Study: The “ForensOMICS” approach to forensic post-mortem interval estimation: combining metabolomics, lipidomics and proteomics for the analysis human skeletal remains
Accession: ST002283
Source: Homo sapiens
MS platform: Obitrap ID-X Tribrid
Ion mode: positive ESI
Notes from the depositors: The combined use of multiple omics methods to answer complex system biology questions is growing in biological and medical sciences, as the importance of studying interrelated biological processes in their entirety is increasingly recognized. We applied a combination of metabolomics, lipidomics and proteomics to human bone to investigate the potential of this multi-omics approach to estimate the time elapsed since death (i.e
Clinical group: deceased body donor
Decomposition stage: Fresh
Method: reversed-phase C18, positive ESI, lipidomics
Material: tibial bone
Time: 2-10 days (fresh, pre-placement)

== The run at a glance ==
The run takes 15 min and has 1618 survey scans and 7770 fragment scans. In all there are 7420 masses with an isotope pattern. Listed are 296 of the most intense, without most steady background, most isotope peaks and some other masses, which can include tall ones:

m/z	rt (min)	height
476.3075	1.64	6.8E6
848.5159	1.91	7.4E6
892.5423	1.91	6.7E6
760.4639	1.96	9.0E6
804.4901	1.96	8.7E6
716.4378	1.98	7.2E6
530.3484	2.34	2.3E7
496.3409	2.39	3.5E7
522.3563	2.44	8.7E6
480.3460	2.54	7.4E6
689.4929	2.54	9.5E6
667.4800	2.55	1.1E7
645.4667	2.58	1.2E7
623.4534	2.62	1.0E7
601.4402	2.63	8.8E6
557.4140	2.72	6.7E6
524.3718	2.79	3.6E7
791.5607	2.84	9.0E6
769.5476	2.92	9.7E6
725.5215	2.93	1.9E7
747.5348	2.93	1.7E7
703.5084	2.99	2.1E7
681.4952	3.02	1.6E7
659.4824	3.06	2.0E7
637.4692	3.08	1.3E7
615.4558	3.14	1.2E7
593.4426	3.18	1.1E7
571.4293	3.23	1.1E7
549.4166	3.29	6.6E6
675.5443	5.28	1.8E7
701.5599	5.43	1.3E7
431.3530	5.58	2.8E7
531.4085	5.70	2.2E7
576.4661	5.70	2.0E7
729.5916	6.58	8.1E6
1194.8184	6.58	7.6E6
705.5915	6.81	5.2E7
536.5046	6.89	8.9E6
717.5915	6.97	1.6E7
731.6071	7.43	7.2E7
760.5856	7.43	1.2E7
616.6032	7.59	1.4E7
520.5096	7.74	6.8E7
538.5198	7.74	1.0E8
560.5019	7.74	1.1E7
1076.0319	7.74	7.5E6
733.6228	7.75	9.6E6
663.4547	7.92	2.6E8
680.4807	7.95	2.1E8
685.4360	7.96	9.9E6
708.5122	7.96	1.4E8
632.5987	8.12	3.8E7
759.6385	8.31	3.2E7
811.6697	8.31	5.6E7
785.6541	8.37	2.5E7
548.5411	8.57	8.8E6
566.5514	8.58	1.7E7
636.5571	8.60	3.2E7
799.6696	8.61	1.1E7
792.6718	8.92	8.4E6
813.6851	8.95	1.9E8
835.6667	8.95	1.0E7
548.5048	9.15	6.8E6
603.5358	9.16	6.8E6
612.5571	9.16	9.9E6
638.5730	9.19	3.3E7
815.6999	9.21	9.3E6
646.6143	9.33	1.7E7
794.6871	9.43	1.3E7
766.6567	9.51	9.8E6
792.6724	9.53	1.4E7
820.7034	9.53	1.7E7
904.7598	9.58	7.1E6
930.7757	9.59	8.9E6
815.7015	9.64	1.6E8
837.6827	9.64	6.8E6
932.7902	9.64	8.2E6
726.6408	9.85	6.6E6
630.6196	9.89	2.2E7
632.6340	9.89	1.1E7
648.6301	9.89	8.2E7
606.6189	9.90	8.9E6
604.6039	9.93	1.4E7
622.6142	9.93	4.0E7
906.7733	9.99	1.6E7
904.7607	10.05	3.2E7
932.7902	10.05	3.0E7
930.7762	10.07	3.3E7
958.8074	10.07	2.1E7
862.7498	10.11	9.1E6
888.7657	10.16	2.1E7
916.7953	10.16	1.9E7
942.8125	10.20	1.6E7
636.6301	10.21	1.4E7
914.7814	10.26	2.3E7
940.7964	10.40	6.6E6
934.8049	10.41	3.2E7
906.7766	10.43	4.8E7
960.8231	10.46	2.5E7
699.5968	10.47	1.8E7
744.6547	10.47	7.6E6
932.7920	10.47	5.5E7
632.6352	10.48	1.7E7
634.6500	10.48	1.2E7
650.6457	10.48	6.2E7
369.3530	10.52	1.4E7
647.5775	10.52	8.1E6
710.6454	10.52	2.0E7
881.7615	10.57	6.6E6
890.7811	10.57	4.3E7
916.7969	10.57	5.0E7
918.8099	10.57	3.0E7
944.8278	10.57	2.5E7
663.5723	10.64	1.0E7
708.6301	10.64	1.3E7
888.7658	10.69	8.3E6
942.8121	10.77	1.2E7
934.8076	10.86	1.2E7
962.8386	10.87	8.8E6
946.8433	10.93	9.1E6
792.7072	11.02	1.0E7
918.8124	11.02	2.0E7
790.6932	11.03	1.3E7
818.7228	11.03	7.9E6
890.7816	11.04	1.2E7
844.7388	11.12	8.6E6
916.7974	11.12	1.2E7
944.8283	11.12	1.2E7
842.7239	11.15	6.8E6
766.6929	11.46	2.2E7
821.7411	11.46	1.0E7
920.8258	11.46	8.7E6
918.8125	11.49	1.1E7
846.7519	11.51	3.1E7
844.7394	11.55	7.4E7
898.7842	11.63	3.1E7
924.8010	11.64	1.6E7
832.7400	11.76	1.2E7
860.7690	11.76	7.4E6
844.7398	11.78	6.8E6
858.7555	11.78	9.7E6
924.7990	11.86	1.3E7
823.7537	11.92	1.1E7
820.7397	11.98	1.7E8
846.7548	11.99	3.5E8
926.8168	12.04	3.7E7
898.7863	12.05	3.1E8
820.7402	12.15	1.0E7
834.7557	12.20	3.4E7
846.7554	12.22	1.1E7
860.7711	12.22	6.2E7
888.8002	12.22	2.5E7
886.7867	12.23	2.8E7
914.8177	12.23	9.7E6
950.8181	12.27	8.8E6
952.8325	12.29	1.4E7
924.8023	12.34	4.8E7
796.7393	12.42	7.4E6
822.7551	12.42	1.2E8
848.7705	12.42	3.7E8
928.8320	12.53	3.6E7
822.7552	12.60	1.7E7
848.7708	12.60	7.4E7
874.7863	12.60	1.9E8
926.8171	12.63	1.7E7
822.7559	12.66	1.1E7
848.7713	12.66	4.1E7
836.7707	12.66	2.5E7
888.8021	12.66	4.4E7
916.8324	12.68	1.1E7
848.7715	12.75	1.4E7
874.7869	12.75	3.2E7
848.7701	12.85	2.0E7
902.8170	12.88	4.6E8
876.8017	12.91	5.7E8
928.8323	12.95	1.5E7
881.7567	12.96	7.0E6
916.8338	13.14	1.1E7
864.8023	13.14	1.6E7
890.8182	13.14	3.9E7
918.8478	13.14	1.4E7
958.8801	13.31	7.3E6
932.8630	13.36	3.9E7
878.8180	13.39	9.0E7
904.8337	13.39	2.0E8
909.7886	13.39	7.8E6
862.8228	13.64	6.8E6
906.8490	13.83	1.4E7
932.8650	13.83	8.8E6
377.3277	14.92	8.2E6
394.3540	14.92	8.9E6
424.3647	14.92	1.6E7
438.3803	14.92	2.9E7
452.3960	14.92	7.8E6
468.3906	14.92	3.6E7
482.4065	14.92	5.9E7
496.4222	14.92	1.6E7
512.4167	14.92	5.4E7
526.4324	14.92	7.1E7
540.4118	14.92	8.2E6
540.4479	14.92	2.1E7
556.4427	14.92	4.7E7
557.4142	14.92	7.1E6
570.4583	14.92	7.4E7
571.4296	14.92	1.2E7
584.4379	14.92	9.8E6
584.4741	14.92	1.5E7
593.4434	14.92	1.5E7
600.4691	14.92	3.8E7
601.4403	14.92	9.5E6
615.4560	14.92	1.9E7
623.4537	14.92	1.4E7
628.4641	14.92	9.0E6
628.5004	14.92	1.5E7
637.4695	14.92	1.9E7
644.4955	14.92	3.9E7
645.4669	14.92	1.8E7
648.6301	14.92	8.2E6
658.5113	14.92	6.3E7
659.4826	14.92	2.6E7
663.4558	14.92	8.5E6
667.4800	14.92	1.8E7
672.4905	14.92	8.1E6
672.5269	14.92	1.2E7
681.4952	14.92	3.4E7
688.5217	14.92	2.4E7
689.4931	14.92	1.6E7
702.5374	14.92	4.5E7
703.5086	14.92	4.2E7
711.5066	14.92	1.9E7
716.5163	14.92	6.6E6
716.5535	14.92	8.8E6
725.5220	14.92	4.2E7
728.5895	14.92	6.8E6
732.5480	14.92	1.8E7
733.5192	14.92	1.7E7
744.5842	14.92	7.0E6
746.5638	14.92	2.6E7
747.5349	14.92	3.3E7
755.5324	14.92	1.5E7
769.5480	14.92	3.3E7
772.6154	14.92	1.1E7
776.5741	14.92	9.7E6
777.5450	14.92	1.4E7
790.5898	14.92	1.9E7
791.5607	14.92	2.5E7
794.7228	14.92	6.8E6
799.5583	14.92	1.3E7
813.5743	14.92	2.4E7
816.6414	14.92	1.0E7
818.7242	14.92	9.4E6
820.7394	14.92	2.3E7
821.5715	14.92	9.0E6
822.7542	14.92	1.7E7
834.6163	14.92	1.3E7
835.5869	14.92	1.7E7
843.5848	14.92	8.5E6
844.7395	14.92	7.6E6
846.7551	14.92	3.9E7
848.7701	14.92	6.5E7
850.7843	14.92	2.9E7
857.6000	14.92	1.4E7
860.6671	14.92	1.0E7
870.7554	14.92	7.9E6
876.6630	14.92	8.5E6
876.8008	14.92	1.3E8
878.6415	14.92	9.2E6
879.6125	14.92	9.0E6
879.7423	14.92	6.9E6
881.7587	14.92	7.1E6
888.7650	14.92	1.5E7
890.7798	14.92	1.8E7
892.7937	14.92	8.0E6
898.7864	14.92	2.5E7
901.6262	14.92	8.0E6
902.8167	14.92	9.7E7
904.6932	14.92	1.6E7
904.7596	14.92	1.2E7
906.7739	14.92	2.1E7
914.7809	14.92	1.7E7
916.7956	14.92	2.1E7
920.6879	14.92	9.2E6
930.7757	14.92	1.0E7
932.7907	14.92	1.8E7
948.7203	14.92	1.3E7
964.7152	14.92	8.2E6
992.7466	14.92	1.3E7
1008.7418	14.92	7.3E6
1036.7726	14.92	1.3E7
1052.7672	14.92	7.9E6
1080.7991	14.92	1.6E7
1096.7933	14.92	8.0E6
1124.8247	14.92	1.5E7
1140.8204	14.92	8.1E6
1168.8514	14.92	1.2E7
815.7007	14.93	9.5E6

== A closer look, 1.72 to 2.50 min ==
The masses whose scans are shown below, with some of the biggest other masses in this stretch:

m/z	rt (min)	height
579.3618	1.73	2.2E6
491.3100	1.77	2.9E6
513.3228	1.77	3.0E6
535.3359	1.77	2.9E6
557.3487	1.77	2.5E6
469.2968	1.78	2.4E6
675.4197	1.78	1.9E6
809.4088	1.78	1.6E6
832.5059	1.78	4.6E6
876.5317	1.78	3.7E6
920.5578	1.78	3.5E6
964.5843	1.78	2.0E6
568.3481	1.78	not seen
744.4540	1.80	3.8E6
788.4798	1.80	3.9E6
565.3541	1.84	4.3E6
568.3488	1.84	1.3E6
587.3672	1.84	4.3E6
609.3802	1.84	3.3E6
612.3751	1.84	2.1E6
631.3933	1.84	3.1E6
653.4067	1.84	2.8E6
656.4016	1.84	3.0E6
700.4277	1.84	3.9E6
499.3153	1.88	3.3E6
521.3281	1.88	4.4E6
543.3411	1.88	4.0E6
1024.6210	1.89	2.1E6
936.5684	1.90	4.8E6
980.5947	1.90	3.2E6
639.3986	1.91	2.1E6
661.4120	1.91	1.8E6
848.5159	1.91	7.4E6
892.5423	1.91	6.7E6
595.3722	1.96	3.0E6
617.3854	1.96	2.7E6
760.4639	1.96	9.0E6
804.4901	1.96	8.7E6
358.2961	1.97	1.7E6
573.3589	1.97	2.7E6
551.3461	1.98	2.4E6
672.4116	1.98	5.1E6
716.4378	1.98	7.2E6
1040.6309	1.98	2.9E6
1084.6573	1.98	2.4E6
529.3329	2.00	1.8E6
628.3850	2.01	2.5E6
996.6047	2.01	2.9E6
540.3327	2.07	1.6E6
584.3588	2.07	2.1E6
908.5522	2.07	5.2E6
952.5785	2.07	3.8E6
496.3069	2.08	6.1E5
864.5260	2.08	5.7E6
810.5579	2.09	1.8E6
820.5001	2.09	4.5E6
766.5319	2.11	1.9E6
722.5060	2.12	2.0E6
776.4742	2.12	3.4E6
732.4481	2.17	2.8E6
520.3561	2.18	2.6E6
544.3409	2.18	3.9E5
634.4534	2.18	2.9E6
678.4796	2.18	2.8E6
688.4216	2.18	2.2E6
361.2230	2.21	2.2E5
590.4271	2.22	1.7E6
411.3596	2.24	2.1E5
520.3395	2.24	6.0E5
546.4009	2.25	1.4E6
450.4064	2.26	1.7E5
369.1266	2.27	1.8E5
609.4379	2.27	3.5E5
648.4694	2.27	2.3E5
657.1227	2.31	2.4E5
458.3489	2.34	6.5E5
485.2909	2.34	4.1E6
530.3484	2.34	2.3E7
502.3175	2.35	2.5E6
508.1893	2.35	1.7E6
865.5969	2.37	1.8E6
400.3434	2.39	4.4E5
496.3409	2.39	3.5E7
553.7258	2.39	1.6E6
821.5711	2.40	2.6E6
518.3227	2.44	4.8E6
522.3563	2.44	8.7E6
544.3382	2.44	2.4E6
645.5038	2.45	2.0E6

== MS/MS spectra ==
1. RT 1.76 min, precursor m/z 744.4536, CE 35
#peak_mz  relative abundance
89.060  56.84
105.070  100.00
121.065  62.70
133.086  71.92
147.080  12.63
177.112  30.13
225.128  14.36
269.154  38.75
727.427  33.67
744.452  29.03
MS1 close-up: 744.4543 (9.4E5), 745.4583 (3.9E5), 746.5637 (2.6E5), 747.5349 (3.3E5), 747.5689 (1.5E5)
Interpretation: Ion C38H66NO13+, likely [M+NH4]+ of C38H62O13; structure open. Estimated probability 0.88.
Fragment ions: 744.452: C38H66NO13+ (precursor); 727.427: C38H63O13+; 269.154: C18H21O2+; 225.128: C16H17O+; 177.112: C8H17O4+; 147.080: C10H11O+; 121.065: C8H9O+; 105.070: C8H9+; 89.060: C4H9O2+

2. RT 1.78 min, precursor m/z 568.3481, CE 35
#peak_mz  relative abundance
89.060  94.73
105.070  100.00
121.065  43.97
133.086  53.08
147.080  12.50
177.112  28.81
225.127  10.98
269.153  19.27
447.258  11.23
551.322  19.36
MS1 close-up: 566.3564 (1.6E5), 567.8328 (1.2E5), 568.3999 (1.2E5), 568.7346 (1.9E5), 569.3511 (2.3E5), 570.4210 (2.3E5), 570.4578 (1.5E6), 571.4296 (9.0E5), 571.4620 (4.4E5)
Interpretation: Ion C30H50NO9+, likely [M+NH4]+ of C30H46O9; structure open. Estimated probability 0.87.
Fragment ions: 551.322: C30H47O9+; 447.258: C22H39O9+; 269.153: C18H21O2+; 225.127: C16H17O+; 177.112: C8H17O4+; 147.080: C10H11O+; 121.065: C8H9O+; 105.070: C8H9+; 89.060: C4H9O2+
Chance of each structure for C30H46O9 [M+NH4]+: CC(c1ccccc1)c1ccc(OCCOCCOCCOCCOCCOCCOCCOCCO)cc1 (in silico), p=10%; other, p=90%

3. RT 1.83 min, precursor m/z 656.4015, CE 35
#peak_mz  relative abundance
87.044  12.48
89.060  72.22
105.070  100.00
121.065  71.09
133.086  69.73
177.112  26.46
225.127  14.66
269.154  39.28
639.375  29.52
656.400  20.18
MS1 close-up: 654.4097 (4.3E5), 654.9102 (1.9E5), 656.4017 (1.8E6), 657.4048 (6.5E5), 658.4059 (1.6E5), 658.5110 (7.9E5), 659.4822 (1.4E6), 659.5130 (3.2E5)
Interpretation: Ion C34H58NO11+, likely [M+NH4]+ of C34H54O11; structure open. Estimated probability 0.97.
Fragment ions: 656.400: C34H58NO11+ (precursor); 639.375: C34H55O11+; 269.154: C18H21O2+; 225.127: C16H17O+; 177.112: C8H17O4+; 121.065: C8H9O+; 105.070: C8H9+; 89.060: C4H9O2+; 87.044: C4H7O2+
Chance of each structure for C34H54O11 [M+NH4]+: CC(c1ccccc1)c1ccc(OCCOCCOCCOCCOCCOCCOCCOCCOCCOCCO)cc1 (in silico), p=8%; CC(c1ccccc1)c1ccccc1OCCOCCOCCOCCOCCOCCOCCOCCOCCOCCO (in silico), p=3%; other, p=89%

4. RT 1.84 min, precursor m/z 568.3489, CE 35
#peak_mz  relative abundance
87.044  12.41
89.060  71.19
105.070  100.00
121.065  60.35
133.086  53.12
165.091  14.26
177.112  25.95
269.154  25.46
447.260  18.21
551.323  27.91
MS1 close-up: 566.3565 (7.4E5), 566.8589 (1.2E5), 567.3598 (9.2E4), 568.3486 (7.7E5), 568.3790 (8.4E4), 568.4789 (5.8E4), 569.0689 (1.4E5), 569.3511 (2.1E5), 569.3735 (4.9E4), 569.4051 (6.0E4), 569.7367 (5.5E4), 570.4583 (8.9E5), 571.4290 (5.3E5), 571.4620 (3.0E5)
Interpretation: Ion C30H50NO9+, likely [M+NH4]+ of C30H46O9; structure open. Estimated probability 0.88.
Fragment ions: 551.323: C30H47O9+; 447.260: C22H39O9+; 269.154: C18H21O2+; 177.112: C8H17O4+; 165.091: C10H13O2+; 121.065: C8H9O+; 105.070: C8H9+; 89.060: C4H9O2+; 87.044: C4H7O2+
Chance of each structure for C30H46O9 [M+NH4]+: CC(c1ccccc1)c1ccc(OCCOCCOCCOCCOCCOCCOCCOCCO)cc1 (in silico), p=10%; other, p=90%

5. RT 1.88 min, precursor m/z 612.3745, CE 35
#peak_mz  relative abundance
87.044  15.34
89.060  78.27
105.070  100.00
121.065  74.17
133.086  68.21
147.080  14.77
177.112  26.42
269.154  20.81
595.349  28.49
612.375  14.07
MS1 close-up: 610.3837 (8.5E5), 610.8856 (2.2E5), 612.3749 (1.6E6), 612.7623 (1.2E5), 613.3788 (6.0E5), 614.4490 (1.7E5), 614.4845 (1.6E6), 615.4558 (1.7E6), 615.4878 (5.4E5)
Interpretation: Ion C32H54NO10+, likely [M+NH4]+ of C32H50O10; structure open. Estimated probability 0.90.
Fragment ions: 612.375: C32H54NO10+ (precursor); 595.349: C32H51O10+; 269.154: C18H21O2+; 177.112: C8H17O4+; 147.080: C10H11O+; 121.065: C8H9O+; 105.070: C8H9+; 89.060: C4H9O2+; 87.044: C4H7O2+
Chance of each structure for C32H50O10 [M+NH4]+: CC(c1ccccc1)c1ccc(OCCOCCOCCOCCOCCOCCOCCOCCOCCO)cc1 (in silico), p=9%; OCCOCCOCCOCCOCCOCCOCCOCCOCCOc1ccccc1CCc1ccccc1 (in silico), p=3%; other, p=88%

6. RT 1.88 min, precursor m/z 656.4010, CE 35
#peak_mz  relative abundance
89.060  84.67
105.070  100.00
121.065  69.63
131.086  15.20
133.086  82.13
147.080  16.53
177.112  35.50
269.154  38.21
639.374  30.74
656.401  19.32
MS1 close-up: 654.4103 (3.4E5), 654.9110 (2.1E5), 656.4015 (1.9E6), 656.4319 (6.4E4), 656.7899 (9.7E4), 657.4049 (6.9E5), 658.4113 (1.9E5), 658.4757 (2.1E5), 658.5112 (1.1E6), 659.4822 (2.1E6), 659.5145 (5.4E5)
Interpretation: Ion C34H58NO11+, likely [M+NH4]+ of C34H54O11; structure open. Estimated probability 0.96.
Fragment ions: 656.401: C34H58NO11+ (precursor); 639.374: C34H55O11+; 269.154: C18H21O2+; 177.112: C8H17O4+; 147.080: C10H11O+; 131.086: C10H11+; 121.065: C8H9O+; 105.070: C8H9+; 89.060: C4H9O2+
Chance of each structure for C34H54O11 [M+NH4]+: CC(c1ccccc1)c1ccc(OCCOCCOCCOCCOCCOCCOCCOCCOCCOCCO)cc1 (in silico), p=8%; CC(c1ccccc1)c1ccccc1OCCOCCOCCOCCOCCOCCOCCOCCOCCOCCO (in silico), p=3%; other, p=89%

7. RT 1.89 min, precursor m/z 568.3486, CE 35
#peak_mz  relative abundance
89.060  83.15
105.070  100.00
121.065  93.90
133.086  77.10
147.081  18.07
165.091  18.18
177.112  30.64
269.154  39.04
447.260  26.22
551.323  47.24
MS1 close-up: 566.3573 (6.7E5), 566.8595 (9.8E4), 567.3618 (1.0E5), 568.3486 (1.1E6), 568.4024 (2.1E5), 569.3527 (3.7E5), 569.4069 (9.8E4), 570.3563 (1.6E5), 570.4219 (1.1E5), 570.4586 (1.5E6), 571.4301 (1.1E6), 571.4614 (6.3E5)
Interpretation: Ion C30H50NO9+, likely [M+NH4]+ of C30H46O9; structure open. Estimated probability 0.87.
Fragment ions: 551.323: C30H47O9+; 447.260: C22H39O9+; 269.154: C18H21O2+; 177.112: C8H17O4+; 165.091: C10H13O2+; 147.081: C10H11O+; 121.065: C8H9O+; 105.070: C8H9+; 89.060: C4H9O2+
Chance of each structure for C30H46O9 [M+NH4]+: CC(c1ccccc1)c1ccc(OCCOCCOCCOCCOCCOCCOCCOCCO)cc1 (in silico), p=10%; other, p=90%

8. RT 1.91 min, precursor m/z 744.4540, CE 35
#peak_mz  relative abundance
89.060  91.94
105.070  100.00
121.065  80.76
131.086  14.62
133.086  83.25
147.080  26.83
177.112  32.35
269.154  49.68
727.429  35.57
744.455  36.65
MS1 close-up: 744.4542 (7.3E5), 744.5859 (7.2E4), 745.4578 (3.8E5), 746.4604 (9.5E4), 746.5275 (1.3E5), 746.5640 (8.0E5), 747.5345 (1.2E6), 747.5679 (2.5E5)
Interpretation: Ion C38H66NO13+, likely [M+NH4]+ of C38H62O13; structure open. Estimated probability 0.87.
Fragment ions: 744.455: C38H66NO13+ (precursor); 727.429: C38H63O13+; 269.154: C18H21O2+; 177.112: C8H17O4+; 147.080: C10H11O+; 131.086: C10H11+; 121.065: C8H9O+; 105.070: C8H9+; 89.060: C4H9O2+

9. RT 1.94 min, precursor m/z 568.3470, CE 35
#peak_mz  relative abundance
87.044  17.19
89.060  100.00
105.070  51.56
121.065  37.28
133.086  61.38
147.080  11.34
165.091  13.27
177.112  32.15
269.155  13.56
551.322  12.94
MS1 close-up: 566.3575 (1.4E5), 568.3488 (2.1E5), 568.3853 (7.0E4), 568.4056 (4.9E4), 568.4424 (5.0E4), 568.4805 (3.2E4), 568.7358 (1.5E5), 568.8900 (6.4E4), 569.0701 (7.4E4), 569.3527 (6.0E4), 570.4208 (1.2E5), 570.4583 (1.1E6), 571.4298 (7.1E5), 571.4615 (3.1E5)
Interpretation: Ion C30H50NO9+, likely [M+NH4]+ of C30H46O9; structure open. Estimated probability 0.92.
Fragment ions: 551.322: C30H47O9+; 177.112: C8H17O4+; 165.091: C10H13O2+; 147.080: C10H11O+; 121.065: C8H9O+; 105.070: C8H9+; 89.060: C4H9O2+; 87.044: C4H7O2+
Chance of each structure for C30H46O9 [M+NH4]+: CC(c1ccccc1)c1ccc(OCCOCCOCCOCCOCCOCCOCCOCCO)cc1 (in silico), p=17%; other, p=83%

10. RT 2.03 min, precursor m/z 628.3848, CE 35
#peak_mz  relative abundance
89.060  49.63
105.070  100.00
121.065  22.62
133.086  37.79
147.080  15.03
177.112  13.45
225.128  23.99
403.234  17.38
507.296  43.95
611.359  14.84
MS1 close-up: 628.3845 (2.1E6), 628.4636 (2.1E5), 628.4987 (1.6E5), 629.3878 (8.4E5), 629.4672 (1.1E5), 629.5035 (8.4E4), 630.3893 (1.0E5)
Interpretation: Best ion formula, uncertain: C36H54NO8+. Estimated probability 0.78.
Fragment ions: 611.359: C36H51O8+; 507.296: C28H43O8+; 403.234: C20H35O8+; 225.128: C16H17O+; 147.080: C10H11O+; 121.065: C8H9O+; 105.070: C8H9+

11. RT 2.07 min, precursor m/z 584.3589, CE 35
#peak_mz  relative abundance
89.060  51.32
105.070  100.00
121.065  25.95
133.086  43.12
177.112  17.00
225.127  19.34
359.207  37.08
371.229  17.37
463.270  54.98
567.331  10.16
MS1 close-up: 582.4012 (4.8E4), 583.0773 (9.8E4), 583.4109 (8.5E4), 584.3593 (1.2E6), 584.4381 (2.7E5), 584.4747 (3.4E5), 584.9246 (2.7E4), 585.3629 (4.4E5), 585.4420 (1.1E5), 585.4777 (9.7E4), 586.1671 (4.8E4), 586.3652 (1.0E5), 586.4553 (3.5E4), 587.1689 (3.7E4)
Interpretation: Precursor ion composition C34H50NO7+; no structure assigned.
Fragment ions: 567.331: C34H47O7+; 463.270: C26H39O7+; 359.207: C18H31O7+; 225.127: C16H17O+; 121.065: C8H9O+; 105.070: C8H9+

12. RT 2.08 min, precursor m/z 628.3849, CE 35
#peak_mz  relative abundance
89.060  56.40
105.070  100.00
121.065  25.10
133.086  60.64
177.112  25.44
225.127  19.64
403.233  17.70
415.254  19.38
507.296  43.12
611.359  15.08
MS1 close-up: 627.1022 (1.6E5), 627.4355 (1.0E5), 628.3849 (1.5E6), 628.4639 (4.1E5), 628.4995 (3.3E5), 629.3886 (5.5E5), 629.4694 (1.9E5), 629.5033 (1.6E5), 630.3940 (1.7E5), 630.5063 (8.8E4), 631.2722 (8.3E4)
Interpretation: Best ion formula, uncertain: C36H54NO8+. Estimated probability 0.78.
Fragment ions: 611.359: C36H51O8+; 507.296: C28H43O8+; 403.233: C20H35O8+; 225.127: C16H17O+; 121.065: C8H9O+; 105.070: C8H9+

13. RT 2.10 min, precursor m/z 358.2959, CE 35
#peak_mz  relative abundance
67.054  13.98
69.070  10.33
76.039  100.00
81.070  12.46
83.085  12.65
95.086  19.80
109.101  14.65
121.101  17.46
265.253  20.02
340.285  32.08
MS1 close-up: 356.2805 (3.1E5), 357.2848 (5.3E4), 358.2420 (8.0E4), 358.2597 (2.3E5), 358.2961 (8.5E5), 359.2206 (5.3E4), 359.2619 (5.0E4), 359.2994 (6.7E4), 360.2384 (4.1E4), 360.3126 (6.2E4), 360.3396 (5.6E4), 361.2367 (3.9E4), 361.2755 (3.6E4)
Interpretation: Ion formula C20H40NO4+; adduct and structure open. Estimated probability 1.00. Class: Carboxylic acids and derivatives.
Fragment ions: 340.285: C20H38NO3+; 265.253: C18H33O+; 121.101: C9H13+; 109.101: C8H13+; 95.086: C7H11+; 83.085: C6H11+; 81.070: C6H9+; 76.039: C2H6NO2+; 69.070: C5H9+; 67.054: C5H7+

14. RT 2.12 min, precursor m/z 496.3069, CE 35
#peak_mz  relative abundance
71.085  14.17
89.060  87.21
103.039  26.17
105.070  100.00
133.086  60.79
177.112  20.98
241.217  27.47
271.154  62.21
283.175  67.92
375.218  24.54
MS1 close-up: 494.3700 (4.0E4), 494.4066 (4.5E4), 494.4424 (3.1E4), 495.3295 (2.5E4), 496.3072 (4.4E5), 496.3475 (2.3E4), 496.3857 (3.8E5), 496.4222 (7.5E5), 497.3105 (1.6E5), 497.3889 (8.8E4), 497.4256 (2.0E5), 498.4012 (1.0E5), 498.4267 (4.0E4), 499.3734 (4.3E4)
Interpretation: By mass alone: 105.070 C8H9+, 103.039 C4H7O3+, 89.060 C4H9O2+, 71.085 C5H11+. The spectrum may be mixed.

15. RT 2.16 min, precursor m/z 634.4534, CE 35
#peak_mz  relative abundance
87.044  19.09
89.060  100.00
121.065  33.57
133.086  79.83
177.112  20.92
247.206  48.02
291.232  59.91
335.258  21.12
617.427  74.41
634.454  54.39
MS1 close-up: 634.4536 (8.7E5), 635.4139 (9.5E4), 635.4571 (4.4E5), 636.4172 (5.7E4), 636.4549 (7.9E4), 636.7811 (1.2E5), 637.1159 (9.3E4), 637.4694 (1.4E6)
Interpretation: C33H60O10, seen as [M+NH4]+. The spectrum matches Nonoxynol-9, CCCCCCCCCc1ccc(OCCOCCOCCOCCOCCOCCOCCOCCOCCO)cc1 (MSI level 2). Compound class: Phenol ethers.
Fragment ions: 634.454: C33H64NO10+ (precursor); 617.427: C33H61O10+; 335.258: C21H35O3+ from *CCOCCOCCOc1ccc(CCCCCCCCC)cc1; 291.232: C19H31O2+ from *CCOCCOc1ccc(CCCCCCCCC)cc1; 247.206: C17H27O+ from *CCOc1ccc(CCCCCCCCC)cc1; 177.112: C8H17O4+ from *CCOCCOCCOCCO; 121.065: C8H9O+; 89.060: C4H9O2+ from *CCOCCO; 87.044: C4H7O2+

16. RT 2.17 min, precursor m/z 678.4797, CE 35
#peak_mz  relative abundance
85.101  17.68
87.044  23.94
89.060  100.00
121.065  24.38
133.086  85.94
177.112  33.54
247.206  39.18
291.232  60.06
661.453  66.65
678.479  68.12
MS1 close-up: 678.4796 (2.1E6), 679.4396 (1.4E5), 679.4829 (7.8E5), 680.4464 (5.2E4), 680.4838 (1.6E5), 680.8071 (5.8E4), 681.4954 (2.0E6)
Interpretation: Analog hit: Nonoxynol-9 | CCCCCCCCCc1ccc(OCCOCCOCCOCCOCCOCCOCCOCCOCCO)cc1 | [M+NH4]+ | delta +44.0262 | +C2H4O. So [M+NH4]+ of C35H64O11. The scaffold is a hypothesis.
Fragment ions: 678.479: C35H68NO11+ (precursor); 661.453: C35H65O11+; 291.232: C19H31O2+; 247.206: C17H27O+; 177.112: C8H17O4+; 121.065: C8H9O+; 89.060: C4H9O2+; 87.044: C4H7O2+; 85.101: C6H13+

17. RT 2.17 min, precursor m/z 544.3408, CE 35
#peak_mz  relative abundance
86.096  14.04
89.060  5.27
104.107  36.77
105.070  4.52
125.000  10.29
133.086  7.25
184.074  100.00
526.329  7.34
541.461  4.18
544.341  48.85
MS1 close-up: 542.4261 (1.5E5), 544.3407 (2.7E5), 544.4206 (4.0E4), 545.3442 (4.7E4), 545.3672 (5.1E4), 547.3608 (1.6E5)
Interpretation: Lipid: LPC 20:4 (C28H50NO7P, [M+H]+).
Fragment ions: 544.341: C28H51NO7P+ (precursor); 526.329: C28H49NO6P+; 184.074: C5H15NO4P+; 125.000: C2H6O4P+; 105.070: C8H9+; 104.107: C5H14NO+; 86.096: C5H12N+

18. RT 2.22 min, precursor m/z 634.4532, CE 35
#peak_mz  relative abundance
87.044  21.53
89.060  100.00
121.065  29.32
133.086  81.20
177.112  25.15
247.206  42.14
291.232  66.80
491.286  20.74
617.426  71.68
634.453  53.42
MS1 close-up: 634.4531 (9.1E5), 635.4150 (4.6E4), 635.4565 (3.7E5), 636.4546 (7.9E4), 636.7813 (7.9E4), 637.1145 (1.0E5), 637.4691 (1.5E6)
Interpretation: Formula C33H60O10, ion [M+NH4]+. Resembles Nonoxynol-9 (CCCCCCCCCc1ccc(OCCOCCOCCOCCOCCOCCOCCOCCOCCO)cc1) but not peak for peak; possibly an isomer. (Benzenoids > Phenol ethers).
Fragment ions: 634.453: C33H64NO10+ (precursor); 617.426: C33H61O10+; 491.286: C24H43O10+; 291.232: C19H31O2+; 247.206: C17H27O+; 177.112: C8H17O4+; 121.065: C8H9O+; 89.060: C4H9O2+; 87.044: C4H7O2+

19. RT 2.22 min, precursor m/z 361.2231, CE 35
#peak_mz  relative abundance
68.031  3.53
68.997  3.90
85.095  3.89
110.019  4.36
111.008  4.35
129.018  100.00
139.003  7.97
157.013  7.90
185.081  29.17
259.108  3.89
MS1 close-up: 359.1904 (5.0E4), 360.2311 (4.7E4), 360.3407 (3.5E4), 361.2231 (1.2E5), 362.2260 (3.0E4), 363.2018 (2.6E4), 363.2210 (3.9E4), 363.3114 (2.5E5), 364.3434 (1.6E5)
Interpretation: Level 2: Tributyl citrate | C18H32O7 | [M+H]+ | O=C(OCCCC)C(O)(CC(=O)OCCCC)CC(=O)OCCCC. Compound class: Carboxylic acids and derivatives.
Fragment ions: 185.081: C9H13O4+; 157.013: C6H5O5+; 129.018: C5H5O4+; 111.008: C5H3O3+; 68.997: C3HO2+

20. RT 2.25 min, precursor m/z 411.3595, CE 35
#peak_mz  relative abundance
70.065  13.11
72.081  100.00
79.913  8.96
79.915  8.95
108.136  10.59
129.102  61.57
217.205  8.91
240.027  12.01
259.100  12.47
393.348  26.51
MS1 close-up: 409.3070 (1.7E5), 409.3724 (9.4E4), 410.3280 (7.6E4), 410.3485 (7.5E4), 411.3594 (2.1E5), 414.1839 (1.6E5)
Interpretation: Mass differences fit H2O to 393.348. Formula candidates: C24H47N2O3+ 0.79. Top candidate: [M+H]+ of C24H46N2O3. If C24H47N2O3+: fragment formulas: 393.348 C24H45N2O2+, 129.102 C6H13N2O+, 72.081 C4H10N+, 70.065 C4H8N+.

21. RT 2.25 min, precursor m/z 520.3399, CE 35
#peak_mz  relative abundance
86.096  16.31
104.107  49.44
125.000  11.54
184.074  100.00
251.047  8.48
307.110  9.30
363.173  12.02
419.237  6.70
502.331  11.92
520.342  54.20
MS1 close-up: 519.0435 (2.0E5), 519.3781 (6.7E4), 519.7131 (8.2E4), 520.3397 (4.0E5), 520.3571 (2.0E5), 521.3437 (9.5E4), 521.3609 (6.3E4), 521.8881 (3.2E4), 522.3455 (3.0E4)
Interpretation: Fragments are those of a lysophosphatidylcholine. Mass fits LPC 18:2, C26H50NO7P, as [M+H]+. Double-bond position and branching are not determined.
Fragment ions: 520.342: C26H51NO7P+ (precursor); 502.331: C26H49NO6P+; 251.047: C12H12O4P+; 184.074: C5H15NO4P+; 125.000: C2H6O4P+; 104.107: C5H14NO+; 86.096: C5H12N+

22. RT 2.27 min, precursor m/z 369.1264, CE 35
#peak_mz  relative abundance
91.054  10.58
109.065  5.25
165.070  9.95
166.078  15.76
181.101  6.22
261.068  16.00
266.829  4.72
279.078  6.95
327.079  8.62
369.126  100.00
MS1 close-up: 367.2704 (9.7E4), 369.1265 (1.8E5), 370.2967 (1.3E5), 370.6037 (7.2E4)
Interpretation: Ion formula C21H22O4P+; adduct and structure open. Estimated probability 1.00. Class: Organic phosphoric acids and derivatives.
Fragment ions: 369.126: C21H22O4P+ (precursor); 327.079: C18H16O4P+; 279.078: C14H16O4P+; 261.068: C14H14O3P+; 181.101: C14H13+; 166.078: C13H10+•; 165.070: C13H9+; 109.065: C7H9O+; 91.054: C7H7+

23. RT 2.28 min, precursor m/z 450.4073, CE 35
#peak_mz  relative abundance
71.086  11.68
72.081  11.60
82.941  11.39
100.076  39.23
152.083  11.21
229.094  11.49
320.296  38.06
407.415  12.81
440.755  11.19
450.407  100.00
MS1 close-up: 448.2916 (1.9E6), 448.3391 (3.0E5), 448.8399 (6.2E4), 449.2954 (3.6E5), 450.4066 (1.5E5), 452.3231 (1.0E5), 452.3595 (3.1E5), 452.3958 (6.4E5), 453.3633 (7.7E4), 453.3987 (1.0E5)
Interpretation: By mass alone: 100.076 C5H10NO+, 72.081 C4H10N+, 71.086 C5H11+.

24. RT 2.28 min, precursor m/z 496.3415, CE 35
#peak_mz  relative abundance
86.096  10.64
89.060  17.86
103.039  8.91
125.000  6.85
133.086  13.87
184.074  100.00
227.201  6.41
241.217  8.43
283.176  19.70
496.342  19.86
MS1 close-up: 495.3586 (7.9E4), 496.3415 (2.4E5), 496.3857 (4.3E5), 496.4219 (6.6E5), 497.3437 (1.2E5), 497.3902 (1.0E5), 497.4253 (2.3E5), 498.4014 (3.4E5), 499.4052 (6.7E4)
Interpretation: Ion formula C24H51NO7P+; adduct and structure open. Estimated probability 1.00. Class: Glycerophospholipids.
Fragment ions: 496.342: C24H51NO7P+ (precursor); 241.217: C15H29O2+; 227.201: C14H27O2+; 184.074: C5H15NO4P+; 125.000: C2H6O4P+; 103.039: C4H7O3+; 86.096: C5H12N+

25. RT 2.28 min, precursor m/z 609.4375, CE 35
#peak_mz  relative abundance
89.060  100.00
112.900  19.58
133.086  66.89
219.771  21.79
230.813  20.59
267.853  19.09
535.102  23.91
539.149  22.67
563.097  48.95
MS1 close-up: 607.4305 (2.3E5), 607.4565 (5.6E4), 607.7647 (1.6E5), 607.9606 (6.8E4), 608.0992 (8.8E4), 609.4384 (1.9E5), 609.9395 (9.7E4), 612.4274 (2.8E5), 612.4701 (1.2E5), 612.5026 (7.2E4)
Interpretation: By mass alone: 89.060 C4H9O2+.

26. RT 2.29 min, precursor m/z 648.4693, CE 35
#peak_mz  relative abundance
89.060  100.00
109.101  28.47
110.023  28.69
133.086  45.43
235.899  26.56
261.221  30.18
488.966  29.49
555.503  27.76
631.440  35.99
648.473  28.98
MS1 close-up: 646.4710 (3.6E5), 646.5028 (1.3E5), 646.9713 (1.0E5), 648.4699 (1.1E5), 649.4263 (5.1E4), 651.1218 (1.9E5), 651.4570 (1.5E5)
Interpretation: Mass differences fit NH3 to 631.440. Formula candidates: C34H66NO10+ 0.71. Top candidate: [M+NH4]+ of C34H62O10. If C34H66NO10+: fragments: 631.440 C34H63O10+, 261.221 C18H29O+, 109.101 C8H13+.

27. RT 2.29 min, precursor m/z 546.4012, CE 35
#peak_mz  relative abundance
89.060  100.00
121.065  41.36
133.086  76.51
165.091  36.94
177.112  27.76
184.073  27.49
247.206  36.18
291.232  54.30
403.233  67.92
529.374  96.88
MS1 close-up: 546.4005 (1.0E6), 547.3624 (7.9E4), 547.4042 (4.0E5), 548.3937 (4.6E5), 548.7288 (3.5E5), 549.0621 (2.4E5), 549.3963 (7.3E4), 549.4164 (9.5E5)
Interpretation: Ion formula C29H56NO8+; adduct and structure open. Estimated probability 1.00. Class: Benzene and substituted derivatives.
Fragment ions: 529.374: C29H53O8+; 403.233: C20H35O8+; 291.232: C19H31O2+; 247.206: C17H27O+; 165.091: C10H13O2+; 121.065: C8H9O+

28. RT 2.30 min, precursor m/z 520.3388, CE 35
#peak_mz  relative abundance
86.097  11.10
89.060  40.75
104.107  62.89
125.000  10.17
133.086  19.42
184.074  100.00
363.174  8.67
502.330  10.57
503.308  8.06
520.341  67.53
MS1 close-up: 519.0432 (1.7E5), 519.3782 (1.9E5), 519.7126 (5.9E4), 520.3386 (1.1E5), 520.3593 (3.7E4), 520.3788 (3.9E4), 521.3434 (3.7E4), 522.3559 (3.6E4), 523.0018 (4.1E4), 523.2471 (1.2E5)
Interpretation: Ion C26H51NO7P+, likely [M+H]+ of C26H50NO7P; structure open. Estimated probability 0.92. Class: Glycerophospholipids.
Fragment ions: 520.341: C26H51NO7P+ (precursor); 502.330: C26H49NO6P+; 184.074: C5H15NO4P+; 125.000: C2H6O4P+; 104.107: C5H14NO+; 86.097: C5H12N+

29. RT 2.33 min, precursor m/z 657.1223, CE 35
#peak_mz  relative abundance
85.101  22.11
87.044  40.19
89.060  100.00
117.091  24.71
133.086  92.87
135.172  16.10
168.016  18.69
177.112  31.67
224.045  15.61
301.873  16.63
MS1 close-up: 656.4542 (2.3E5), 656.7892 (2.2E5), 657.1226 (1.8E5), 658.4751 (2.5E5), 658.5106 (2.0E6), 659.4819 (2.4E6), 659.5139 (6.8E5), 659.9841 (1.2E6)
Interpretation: By mass alone: 117.091 C6H13O2+, 89.060 C4H9O2+, 87.044 C4H7O2+, 85.101 C6H13+. The spectrum may be mixed.

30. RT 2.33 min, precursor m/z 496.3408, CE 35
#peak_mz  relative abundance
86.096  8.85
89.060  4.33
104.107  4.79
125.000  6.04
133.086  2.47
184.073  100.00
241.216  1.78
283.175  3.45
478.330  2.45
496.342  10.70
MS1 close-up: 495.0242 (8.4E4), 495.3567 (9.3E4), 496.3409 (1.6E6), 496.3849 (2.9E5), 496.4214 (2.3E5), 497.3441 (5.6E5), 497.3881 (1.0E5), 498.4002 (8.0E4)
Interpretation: lysophosphatidylcholine; LPC 16:0; C24H50NO7P; [M+H]+.
Fragment ions: 496.342: C24H51NO7P+ (precursor); 184.073: C5H15NO4P+; 125.000: C2H6O4P+; 104.107: C5H14NO+; 86.096: C5H12N+

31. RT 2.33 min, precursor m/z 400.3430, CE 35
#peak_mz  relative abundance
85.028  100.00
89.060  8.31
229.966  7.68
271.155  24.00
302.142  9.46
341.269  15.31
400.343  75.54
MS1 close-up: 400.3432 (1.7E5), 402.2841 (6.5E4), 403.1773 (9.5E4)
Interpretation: Ion formula C23H46NO4+; adduct and structure open. Estimated probability 1.00. Class: Fatty Acyls.
Fragment ions: 400.343: C23H46NO4+ (precursor); 341.269: C20H37O4+; 85.028: C4H5O2+

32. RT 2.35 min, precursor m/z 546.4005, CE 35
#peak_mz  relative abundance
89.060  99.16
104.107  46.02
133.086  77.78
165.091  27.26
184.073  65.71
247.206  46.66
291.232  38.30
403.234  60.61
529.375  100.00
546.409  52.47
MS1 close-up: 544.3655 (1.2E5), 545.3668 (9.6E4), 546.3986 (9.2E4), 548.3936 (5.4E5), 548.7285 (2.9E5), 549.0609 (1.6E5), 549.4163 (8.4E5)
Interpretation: Level 4: C29H56NO8+.
Fragment ions: 529.375: C29H53O8+; 403.234: C20H35O8+; 291.232: C19H31O2+; 247.206: C17H27O+; 165.091: C10H13O2+

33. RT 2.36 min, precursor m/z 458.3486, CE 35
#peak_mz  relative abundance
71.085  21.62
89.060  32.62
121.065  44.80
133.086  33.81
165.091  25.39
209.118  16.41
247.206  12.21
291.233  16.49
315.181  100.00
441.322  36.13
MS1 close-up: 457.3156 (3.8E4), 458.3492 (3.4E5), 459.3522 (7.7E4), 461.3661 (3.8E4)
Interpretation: Ion formula C25H48NO6+; adduct and structure open. Estimated probability 1.00. Class: Benzene and substituted derivatives.
Fragment ions: 441.322: C25H45O6+; 315.181: C16H27O6+; 247.206: C17H27O+; 209.118: C12H17O3+; 165.091: C10H13O2+; 121.065: C8H9O+; 71.085: C5H11+

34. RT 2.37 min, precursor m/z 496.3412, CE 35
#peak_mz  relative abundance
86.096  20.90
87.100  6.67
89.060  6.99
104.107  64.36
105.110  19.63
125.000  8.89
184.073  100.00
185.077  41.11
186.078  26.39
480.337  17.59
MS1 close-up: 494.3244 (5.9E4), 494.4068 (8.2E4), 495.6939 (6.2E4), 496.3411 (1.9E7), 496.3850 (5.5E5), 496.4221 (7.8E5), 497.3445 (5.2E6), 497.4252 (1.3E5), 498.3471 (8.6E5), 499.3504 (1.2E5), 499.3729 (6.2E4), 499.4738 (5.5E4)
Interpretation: lysophosphatidylcholine; LPC 16:0; C24H50NO7P; [M+H]+.
Fragment ions: 184.073: C5H15NO4P+; 125.000: C2H6O4P+; 104.107: C5H14NO+; 86.096: C5H12N+

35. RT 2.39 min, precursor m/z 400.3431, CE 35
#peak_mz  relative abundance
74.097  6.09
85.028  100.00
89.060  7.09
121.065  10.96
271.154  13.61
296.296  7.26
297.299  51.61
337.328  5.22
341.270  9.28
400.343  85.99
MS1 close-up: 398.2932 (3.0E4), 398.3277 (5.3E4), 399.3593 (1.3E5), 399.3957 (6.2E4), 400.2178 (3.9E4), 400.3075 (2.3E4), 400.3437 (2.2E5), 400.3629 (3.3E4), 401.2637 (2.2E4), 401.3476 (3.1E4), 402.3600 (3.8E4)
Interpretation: Ion formula C23H46NO4+; adduct and structure open. Estimated probability 0.99. Class: Fatty Acyls.
Fragment ions: 400.343: C23H46NO4+ (precursor); 296.296: C19H38NO+; 121.065: C8H9O+; 85.028: C4H5O2+; 74.097: C4H12N+

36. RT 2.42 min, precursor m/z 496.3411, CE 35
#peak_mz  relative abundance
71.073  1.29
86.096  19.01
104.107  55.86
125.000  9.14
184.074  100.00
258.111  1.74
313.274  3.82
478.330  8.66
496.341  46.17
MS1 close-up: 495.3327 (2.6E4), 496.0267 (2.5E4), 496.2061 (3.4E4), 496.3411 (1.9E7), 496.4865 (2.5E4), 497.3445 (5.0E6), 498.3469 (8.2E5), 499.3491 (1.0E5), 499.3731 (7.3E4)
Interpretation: [M+H]+ of LPC 16:0, C24H50NO7P (rule-based lipid annotation).
Fragment ions: 496.341: C24H51NO7P+ (precursor); 478.330: C24H49NO6P+; 184.074: C5H15NO4P+; 125.000: C2H6O4P+; 104.107: C5H14NO+; 86.096: C5H12N+

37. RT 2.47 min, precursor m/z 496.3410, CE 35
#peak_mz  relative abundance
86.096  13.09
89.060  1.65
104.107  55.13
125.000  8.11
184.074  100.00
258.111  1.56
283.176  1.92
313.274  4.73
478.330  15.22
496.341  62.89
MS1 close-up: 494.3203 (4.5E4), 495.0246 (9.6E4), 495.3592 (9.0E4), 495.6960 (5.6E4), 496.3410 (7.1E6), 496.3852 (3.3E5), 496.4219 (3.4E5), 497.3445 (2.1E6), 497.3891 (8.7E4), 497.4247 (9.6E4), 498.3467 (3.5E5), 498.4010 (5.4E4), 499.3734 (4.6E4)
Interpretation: lysophosphatidylcholine; LPC 16:0; C24H50NO7P; [M+H]+. The spectrum gives chain length, not branching or attachment site.
Fragment ions: 496.341: C24H51NO7P+ (precursor); 478.330: C24H49NO6P+; 313.274: C19H37O3+; 184.074: C5H15NO4P+; 125.000: C2H6O4P+; 104.107: C5H14NO+; 86.096: C5H12N+

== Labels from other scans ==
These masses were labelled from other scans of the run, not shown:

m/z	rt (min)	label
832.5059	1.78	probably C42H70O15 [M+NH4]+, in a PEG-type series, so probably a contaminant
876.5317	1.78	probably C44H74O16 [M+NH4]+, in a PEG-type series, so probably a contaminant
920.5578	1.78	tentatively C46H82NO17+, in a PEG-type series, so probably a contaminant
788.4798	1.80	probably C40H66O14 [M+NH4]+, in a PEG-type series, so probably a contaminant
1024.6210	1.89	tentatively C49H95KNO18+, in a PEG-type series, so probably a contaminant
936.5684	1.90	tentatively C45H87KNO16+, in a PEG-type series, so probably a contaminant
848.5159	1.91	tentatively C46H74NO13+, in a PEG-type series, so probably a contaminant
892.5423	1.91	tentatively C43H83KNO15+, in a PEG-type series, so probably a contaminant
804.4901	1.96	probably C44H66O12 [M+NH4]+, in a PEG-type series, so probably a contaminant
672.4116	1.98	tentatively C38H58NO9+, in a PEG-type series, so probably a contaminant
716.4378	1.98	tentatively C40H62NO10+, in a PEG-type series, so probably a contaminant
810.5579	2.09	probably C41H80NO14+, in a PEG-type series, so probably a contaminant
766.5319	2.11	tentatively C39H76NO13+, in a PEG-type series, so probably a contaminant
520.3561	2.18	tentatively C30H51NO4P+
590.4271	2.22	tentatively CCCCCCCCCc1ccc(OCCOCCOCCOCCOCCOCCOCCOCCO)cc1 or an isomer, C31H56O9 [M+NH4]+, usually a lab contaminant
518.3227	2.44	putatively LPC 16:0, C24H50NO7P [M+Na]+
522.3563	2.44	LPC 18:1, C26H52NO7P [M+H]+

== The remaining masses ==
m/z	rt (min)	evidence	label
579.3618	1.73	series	probably a PEG-type polymer or detergent, one of a series with steps of C2H4O
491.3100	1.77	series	probably a PEG-type polymer or detergent, one of a series with steps of C2H4O
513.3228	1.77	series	probably a PEG-type polymer or detergent, one of a series with steps of C2H4O
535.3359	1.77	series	probably a PEG-type polymer or detergent, one of a series with steps of C2H4O
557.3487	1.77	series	probably a PEG-type polymer or detergent, one of a series with steps of C2H4O
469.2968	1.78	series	probably a PEG-type polymer or detergent, one of a series with steps of C2H4O
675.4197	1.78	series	probably a PEG-type polymer or detergent, one of a series with steps of C2H4O
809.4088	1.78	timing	probably [M+K]+ of the molecule that gives 788.4798 (C40H66O14), in a PEG-type series, so probably a contaminant
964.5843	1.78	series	probably a PEG-type polymer or detergent, one of a series with steps of C2H4O
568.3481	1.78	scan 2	probably C30H46O9 [M+NH4]+ (not in the survey scan, so doubtful)
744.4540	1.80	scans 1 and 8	probably C38H62O13 [M+NH4]+, in a PEG-type series, so probably a contaminant
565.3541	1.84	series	probably a PEG-type polymer or detergent, one of a series with steps of C2H4O
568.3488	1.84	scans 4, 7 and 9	probably C30H46O9 [M+NH4]+, in a PEG-type series, so probably a contaminant
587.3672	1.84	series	probably a PEG-type polymer or detergent, one of a series with steps of C2H4O
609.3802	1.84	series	probably a PEG-type polymer or detergent, one of a series with steps of C2H4O
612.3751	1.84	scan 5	probably C32H50O10 [M+NH4]+, in a PEG-type series, so probably a contaminant
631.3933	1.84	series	probably a PEG-type polymer or detergent, one of a series with steps of C2H4O
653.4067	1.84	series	probably a PEG-type polymer or detergent, one of a series with steps of C2H4O
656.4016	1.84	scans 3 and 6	probably C34H54O11 [M+NH4]+, in a PEG-type series, so probably a contaminant
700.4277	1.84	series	probably a PEG-type polymer or detergent, one of a series with steps of C2H4O
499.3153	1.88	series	probably a PEG-type polymer or detergent, one of a series with steps of C2H4O
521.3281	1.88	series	probably a PEG-type polymer or detergent, one of a series with steps of C2H4O
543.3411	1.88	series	probably a PEG-type polymer or detergent, one of a series with steps of C2H4O
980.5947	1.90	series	probably a PEG-type polymer or detergent, one of a series with steps of C2H4O
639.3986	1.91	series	probably a PEG-type polymer or detergent, one of a series with steps of C2H4O
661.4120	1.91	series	probably a PEG-type polymer or detergent, one of a series with steps of C2H4O
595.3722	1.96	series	probably a PEG-type polymer or detergent, one of a series with steps of C2H4O
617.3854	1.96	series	probably a PEG-type polymer or detergent, one of a series with steps of C2H4O
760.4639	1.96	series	probably a PEG-type polymer or detergent, one of a series with steps of C2H4O
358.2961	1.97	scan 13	C20H40NO4+
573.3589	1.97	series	probably a PEG-type polymer or detergent, one of a series with steps of C2H4O
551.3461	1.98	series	probably a PEG-type polymer or detergent, one of a series with steps of C2H4O
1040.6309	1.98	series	probably a PEG-type polymer or detergent, one of a series with steps of C2H4O
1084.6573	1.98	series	probably a PEG-type polymer or detergent, one of a series with steps of C2H4O
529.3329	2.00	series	probably a PEG-type polymer or detergent, one of a series with steps of C2H4O
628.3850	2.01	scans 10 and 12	tentatively C36H54NO8+, in a PEG-type series, so probably a contaminant
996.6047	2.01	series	probably a PEG-type polymer or detergent, one of a series with steps of C2H4O
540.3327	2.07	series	probably a PEG-type polymer or detergent, one of a series with steps of C2H4O
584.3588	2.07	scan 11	C34H50NO7+, in a PEG-type series, so probably a contaminant
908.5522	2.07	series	probably a PEG-type polymer or detergent, one of a series with steps of C2H4O
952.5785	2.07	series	probably a PEG-type polymer or detergent, one of a series with steps of C2H4O
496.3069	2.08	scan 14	not assigned
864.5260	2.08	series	probably a PEG-type polymer or detergent, one of a series with steps of C2H4O
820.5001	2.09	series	probably a PEG-type polymer or detergent, one of a series with steps of C2H4O
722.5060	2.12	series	probably a PEG-type polymer or detergent, one of a series with steps of C2H4O
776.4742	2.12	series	probably a PEG-type polymer or detergent, one of a series with steps of C2H4O
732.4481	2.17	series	probably a PEG-type polymer or detergent, one of a series with steps of C2H4O
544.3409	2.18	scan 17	LPC 20:4, C28H50NO7P [M+H]+
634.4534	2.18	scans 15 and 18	putatively Nonoxynol-9, C33H60O10 [M+NH4]+, usually a lab contaminant
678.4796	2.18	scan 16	probably C35H64O11 [M+NH4]+, in a PEG-type series, so probably a contaminant
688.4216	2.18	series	probably a PEG-type polymer or detergent, one of a series with steps of C2H4O
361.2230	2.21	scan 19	putatively Tributyl citrate, C18H32O7 [M+H]+, usually a lab contaminant
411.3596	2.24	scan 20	not assigned
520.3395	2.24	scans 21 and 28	LPC 18:2, C26H50NO7P [M+H]+
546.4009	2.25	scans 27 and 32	C29H56NO8+, in a PEG-type series, so probably a contaminant
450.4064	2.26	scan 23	not assigned
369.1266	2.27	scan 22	C21H22O4P+
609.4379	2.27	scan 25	not assigned
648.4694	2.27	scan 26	not assigned
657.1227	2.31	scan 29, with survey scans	probably an isotope peak of 656.4543
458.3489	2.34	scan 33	C25H48NO6+
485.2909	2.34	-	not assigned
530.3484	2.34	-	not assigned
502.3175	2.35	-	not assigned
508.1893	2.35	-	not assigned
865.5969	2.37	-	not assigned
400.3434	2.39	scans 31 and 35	C23H46NO4+
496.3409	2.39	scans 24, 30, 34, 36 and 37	LPC 16:0, C24H50NO7P [M+H]+
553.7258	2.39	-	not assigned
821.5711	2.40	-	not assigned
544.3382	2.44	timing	probably [M+Na]+ of the molecule that gives 522.3563 (LPC 18:1)
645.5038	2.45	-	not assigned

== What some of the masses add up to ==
- At 1.80 min, 2 masses probably come from one molecule, C40H66O14, in a PEG-type series, so probably a contaminant: 788.4798 [M+NH4]+ and 809.4088 [M+K]+.
- At 2.44 min, 2 masses probably come from one molecule, LPC 18:1 (C26H52NO7P): 522.3563 [M+H]+ and 544.3382 [M+Na]+.